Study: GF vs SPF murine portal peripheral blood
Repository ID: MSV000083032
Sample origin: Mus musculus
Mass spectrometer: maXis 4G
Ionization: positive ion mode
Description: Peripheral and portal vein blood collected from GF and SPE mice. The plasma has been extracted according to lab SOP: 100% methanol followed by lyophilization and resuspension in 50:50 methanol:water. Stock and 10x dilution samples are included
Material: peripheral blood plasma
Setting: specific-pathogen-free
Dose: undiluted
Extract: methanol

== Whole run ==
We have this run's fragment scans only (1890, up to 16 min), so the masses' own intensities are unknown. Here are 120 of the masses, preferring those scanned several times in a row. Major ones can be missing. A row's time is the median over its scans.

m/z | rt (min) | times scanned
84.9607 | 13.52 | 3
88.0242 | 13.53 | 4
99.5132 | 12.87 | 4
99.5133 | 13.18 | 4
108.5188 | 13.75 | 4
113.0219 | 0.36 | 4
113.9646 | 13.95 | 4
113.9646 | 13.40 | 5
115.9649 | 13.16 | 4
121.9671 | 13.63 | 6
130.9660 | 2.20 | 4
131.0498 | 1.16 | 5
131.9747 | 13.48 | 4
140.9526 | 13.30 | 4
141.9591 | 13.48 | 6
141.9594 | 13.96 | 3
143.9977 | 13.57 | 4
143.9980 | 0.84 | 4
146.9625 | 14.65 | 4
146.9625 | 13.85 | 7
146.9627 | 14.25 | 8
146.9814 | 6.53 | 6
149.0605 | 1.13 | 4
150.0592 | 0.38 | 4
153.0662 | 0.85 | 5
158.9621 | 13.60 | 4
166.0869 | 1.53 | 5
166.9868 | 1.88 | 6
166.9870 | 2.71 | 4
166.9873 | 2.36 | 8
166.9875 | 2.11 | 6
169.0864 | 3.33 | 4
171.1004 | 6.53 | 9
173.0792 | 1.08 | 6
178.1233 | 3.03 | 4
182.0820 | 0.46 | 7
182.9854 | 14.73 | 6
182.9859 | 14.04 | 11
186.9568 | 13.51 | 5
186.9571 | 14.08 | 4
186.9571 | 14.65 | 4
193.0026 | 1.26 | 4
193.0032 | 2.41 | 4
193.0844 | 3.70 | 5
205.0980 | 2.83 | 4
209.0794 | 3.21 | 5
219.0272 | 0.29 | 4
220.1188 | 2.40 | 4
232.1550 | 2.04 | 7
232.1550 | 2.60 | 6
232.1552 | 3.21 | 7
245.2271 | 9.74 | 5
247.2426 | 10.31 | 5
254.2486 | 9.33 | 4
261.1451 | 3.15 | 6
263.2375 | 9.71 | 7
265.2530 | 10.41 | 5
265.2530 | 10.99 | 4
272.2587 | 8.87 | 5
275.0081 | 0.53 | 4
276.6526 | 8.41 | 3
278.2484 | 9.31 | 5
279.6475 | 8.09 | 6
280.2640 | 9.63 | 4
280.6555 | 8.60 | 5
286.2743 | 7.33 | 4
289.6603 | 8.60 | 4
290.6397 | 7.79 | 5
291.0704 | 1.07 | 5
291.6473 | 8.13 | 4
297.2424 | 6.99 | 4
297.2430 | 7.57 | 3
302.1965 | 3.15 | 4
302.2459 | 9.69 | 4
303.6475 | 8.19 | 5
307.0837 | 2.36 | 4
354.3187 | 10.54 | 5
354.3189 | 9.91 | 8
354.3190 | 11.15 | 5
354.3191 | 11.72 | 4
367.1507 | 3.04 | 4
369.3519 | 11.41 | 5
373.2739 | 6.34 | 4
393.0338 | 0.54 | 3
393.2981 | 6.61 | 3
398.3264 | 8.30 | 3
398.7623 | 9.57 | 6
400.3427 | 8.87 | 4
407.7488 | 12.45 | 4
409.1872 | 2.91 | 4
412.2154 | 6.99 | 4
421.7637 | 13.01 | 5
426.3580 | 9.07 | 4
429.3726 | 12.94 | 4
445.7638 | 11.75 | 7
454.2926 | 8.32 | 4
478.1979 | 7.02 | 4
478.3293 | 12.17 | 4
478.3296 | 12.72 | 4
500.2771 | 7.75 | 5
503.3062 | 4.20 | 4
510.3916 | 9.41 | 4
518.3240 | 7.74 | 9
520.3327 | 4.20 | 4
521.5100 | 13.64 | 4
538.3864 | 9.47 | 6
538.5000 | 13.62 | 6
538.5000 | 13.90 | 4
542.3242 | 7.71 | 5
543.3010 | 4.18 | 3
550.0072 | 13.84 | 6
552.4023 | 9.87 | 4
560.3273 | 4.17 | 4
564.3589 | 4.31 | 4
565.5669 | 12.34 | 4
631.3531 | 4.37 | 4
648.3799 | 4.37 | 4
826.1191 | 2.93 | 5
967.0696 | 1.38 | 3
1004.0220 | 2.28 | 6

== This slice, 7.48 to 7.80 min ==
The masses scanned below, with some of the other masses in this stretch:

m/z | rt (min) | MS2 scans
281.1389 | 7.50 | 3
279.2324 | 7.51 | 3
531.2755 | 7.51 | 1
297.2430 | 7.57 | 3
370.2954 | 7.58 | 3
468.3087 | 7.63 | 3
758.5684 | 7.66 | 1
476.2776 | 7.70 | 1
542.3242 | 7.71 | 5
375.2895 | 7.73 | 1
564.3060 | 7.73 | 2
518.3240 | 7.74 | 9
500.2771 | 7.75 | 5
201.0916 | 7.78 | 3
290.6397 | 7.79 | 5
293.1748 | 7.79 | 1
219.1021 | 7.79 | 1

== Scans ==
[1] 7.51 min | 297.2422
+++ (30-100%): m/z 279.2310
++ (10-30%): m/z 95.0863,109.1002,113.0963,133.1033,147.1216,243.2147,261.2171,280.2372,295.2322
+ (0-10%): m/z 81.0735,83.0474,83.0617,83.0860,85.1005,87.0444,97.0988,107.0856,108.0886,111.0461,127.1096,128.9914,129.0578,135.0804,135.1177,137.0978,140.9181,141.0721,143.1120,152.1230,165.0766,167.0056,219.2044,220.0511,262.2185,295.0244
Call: Ion formula C18H33O3+; adduct and structure open.

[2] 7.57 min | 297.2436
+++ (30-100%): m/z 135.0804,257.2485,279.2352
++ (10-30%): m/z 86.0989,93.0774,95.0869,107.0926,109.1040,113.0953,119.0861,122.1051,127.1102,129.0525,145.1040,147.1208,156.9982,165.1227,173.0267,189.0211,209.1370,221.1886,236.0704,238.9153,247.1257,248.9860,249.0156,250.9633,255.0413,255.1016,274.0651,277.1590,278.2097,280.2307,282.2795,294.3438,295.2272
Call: Ion formula C18H33O3+; adduct and structure open. A better scan would help confirm this. Some main peaks are unassigned, so the spectrum may be mixed.

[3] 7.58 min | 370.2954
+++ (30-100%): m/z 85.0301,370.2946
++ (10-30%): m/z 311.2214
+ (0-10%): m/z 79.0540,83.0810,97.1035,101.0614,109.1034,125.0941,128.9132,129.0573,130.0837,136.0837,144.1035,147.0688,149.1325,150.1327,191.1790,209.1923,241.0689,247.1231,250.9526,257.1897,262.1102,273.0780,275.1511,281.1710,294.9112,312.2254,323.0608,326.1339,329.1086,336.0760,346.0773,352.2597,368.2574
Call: Level 3: CAR 14:1 | C21H39NO4 | [M+H]+.
Peaks: 79.0540 C6H7+; 129.0573 C9H7N+•; 144.1035 C7H14NO2+; 147.0688 C9H9NO+•; 149.1325 C11H17+; 370.2946 precursor

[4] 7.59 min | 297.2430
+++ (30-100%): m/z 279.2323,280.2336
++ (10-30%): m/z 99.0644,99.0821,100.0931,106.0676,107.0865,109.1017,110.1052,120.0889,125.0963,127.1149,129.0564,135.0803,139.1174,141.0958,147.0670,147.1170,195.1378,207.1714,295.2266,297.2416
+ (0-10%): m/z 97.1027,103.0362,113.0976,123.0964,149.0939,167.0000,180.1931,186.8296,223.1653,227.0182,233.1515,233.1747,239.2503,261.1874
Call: Ion formula C18H33O3+; adduct and structure open.

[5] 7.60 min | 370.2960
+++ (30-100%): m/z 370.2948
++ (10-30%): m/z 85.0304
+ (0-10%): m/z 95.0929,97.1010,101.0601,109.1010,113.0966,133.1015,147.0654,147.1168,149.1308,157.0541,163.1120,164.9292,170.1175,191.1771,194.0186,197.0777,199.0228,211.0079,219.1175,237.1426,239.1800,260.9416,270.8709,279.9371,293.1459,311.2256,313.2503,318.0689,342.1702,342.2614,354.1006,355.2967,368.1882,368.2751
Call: Small ions: 133.1015 C10H13+, 113.0966 C7H13O+, 101.0601 C5H9O2+. Formula: undetermined. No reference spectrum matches.

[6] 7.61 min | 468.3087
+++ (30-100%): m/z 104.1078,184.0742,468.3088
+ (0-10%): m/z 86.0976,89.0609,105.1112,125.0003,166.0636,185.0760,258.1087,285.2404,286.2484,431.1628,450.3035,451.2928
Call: Fragments are those of a lysophosphatidylcholine. Mass fits LPC 14:0, C22H46NO7P, as [M+H]+. The spectrum gives chain length, not branching or attachment site.
Peaks: 86.0976 C5H12N+; 104.1078 C5H14NO+; 125.0003 C2H6O4P+; 166.0636 C5H13NO3P+; 184.0742 C5H15NO4P+; 468.3088 precursor

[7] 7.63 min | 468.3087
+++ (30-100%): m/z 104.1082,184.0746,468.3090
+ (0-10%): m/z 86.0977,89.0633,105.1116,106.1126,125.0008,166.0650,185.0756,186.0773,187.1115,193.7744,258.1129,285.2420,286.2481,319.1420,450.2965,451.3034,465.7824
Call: LPC 14:0, C22H46NO7P, [M+H]+; lysophosphatidylcholine by its class-specific fragments.
Peaks: 86.0977 C5H12N+; 104.1082 C5H14NO+; 125.0008 C2H6O4P+; 184.0746 C5H15NO4P+; 468.3090 precursor

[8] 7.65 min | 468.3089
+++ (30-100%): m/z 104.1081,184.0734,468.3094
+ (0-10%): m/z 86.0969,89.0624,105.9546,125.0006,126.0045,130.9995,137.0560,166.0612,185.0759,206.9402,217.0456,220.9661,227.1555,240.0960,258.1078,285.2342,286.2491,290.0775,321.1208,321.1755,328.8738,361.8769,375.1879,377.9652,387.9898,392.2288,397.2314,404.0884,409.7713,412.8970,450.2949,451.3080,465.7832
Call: Lipid: LPC 14:0 (C22H46NO7P, [M+H]+).
Peaks: 86.0969 C5H12N+; 104.1081 C5H14NO+; 125.0006 C2H6O4P+; 468.3094 precursor

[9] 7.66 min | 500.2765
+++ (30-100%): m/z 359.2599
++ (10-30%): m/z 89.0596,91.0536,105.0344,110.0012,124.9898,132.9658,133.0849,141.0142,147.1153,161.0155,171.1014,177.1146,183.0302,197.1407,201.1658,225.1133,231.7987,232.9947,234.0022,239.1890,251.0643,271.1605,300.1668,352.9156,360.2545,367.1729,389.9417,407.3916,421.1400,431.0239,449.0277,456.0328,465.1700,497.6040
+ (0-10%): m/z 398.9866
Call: Fragments are those of a lysophosphatidylethanolamine. Mass fits LPE 20:5, C25H42NO7P, as [M+H]+. The chain is known only by its carbons and double bonds.
Peaks: 105.0344 C7H5O+; 110.0012 CH5NO3P+; 201.1658 C15H21+; 225.1133 C12H17O4+; 359.2599 C23H35O3+; 360.2545 C22H34NO3+

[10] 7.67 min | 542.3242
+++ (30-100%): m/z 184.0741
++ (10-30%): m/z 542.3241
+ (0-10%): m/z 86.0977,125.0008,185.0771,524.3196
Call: Ion formula C28H49NO7P+; adduct and structure open. Class: Glycerophospholipids.
Peaks: 125.0008 C2H6O4P+; 184.0741 C5H15NO4P+; 542.3241 precursor

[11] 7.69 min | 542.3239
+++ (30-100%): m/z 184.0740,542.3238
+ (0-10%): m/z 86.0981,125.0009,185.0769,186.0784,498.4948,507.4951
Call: Ion formula C28H49NO7P+; adduct and structure open. Class: Glycerophospholipids.
Peaks: 125.0009 C2H6O4P+; 184.0740 C5H15NO4P+; 542.3238 precursor

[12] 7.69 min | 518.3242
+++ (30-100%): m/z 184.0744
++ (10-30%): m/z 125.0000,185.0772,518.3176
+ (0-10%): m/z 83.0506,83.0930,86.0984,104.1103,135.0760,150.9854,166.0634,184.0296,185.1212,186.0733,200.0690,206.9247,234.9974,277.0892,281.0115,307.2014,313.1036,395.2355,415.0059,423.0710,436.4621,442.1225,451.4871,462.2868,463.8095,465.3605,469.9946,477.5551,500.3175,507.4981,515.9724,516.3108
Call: A weak lead: LPC 18:3, C26H48NO7P, [M+H]+. A better scan would help confirm this.
Peaks: 125.0000 C2H6O4P+; 184.0744 C5H15NO4P+

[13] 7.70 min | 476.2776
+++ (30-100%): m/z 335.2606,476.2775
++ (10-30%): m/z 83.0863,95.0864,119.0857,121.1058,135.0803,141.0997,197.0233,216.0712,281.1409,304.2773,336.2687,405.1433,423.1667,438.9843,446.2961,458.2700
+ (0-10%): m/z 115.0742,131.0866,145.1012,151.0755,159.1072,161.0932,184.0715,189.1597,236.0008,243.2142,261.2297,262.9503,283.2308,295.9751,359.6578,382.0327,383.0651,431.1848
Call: Ion formula probably C23H43NO7P+.

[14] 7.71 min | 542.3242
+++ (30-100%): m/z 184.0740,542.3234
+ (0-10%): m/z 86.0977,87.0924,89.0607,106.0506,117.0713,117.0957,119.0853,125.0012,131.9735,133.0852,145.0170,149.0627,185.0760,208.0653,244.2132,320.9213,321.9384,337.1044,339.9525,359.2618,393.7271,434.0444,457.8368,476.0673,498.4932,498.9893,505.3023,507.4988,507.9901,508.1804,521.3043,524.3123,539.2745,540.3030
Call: A weak lead: LPC 20:5, C28H48NO7P, [M+H]+. A better scan would help confirm this.
Peaks: 86.0977 C5H12N+; 125.0012 C2H6O4P+; 184.0740 C5H15NO4P+; 542.3234 precursor

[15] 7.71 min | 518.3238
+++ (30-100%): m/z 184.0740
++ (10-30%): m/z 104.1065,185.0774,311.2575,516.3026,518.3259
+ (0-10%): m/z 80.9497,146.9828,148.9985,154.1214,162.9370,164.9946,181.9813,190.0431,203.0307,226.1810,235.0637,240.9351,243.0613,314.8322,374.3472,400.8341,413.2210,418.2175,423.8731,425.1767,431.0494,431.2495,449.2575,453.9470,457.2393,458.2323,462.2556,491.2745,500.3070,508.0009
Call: A weak lead: LPC 18:3, C26H48NO7P, [M+H]+.
Peaks: 184.0740 C5H15NO4P+; 518.3259 precursor

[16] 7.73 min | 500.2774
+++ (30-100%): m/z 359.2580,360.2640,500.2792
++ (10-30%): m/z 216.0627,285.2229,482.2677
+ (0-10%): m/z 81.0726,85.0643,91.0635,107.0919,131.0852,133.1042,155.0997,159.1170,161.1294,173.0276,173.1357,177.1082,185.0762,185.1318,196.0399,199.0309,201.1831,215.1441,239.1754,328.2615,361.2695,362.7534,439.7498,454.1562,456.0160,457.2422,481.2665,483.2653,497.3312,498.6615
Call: Level 3: LPE 20:5 | C25H42NO7P | [M+H]+.
Peaks: 85.0643 C5H9O+; 159.1170 C12H15+; 285.2229 C20H29O+; 482.2677 C25H41NO6P+ loss of H2O; 500.2792 precursor

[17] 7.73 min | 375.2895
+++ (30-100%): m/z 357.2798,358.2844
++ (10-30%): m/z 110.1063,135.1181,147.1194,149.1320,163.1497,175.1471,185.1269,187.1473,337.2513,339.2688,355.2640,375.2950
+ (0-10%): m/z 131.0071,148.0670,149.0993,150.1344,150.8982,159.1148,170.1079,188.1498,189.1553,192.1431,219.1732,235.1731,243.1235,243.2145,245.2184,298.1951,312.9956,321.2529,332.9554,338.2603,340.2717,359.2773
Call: Ion formula C24H39O3+; adduct and structure open.

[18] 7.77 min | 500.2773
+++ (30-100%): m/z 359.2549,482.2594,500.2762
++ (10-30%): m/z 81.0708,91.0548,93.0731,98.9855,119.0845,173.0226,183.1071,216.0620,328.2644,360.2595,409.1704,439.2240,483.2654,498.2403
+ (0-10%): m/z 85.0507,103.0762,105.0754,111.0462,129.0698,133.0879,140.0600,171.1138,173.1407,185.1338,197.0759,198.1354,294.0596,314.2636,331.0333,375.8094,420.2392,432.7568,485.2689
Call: Small ions: 173.1407 C7H17N4O+, 171.1138 C8H15N2O2+, 103.0762 C5H11O2+, 91.0548 C7H7+, 81.0708 C6H9+. Formula: undetermined. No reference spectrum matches.

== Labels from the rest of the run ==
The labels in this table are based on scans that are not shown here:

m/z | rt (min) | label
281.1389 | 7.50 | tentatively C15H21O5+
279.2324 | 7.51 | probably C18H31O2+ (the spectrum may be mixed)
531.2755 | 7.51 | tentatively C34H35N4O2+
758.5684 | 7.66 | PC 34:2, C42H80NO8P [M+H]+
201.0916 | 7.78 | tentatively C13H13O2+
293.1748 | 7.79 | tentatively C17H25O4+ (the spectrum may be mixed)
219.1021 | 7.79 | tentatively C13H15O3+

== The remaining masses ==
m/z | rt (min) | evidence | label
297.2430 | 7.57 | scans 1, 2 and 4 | probably C18H33O3+
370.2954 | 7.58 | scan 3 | CAR 14:1, C21H39NO4 [M+H]+
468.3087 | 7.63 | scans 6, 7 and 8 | LPC 14:0, C22H46NO7P [M+H]+
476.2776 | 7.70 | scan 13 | tentatively C23H43NO7P+
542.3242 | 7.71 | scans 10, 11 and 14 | tentatively LPC 20:5, C28H48NO7P [M+H]+
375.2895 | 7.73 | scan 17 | probably C24H39O3+
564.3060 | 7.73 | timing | probably [M+Na]+ of the molecule that gives 542.3242 (tentatively LPC 20:5)
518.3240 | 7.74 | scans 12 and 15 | tentatively LPC 18:3, C26H48NO7P [M+H]+
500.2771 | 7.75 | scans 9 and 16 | LPE 20:5, C25H42NO7P [M+H]+
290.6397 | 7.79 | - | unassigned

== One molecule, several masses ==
- At 7.71 min, 2 masses probably come from one molecule, tentatively LPC 20:5 (C28H48NO7P): 542.3242 [M+H]+ and 564.3060 [M+Na]+.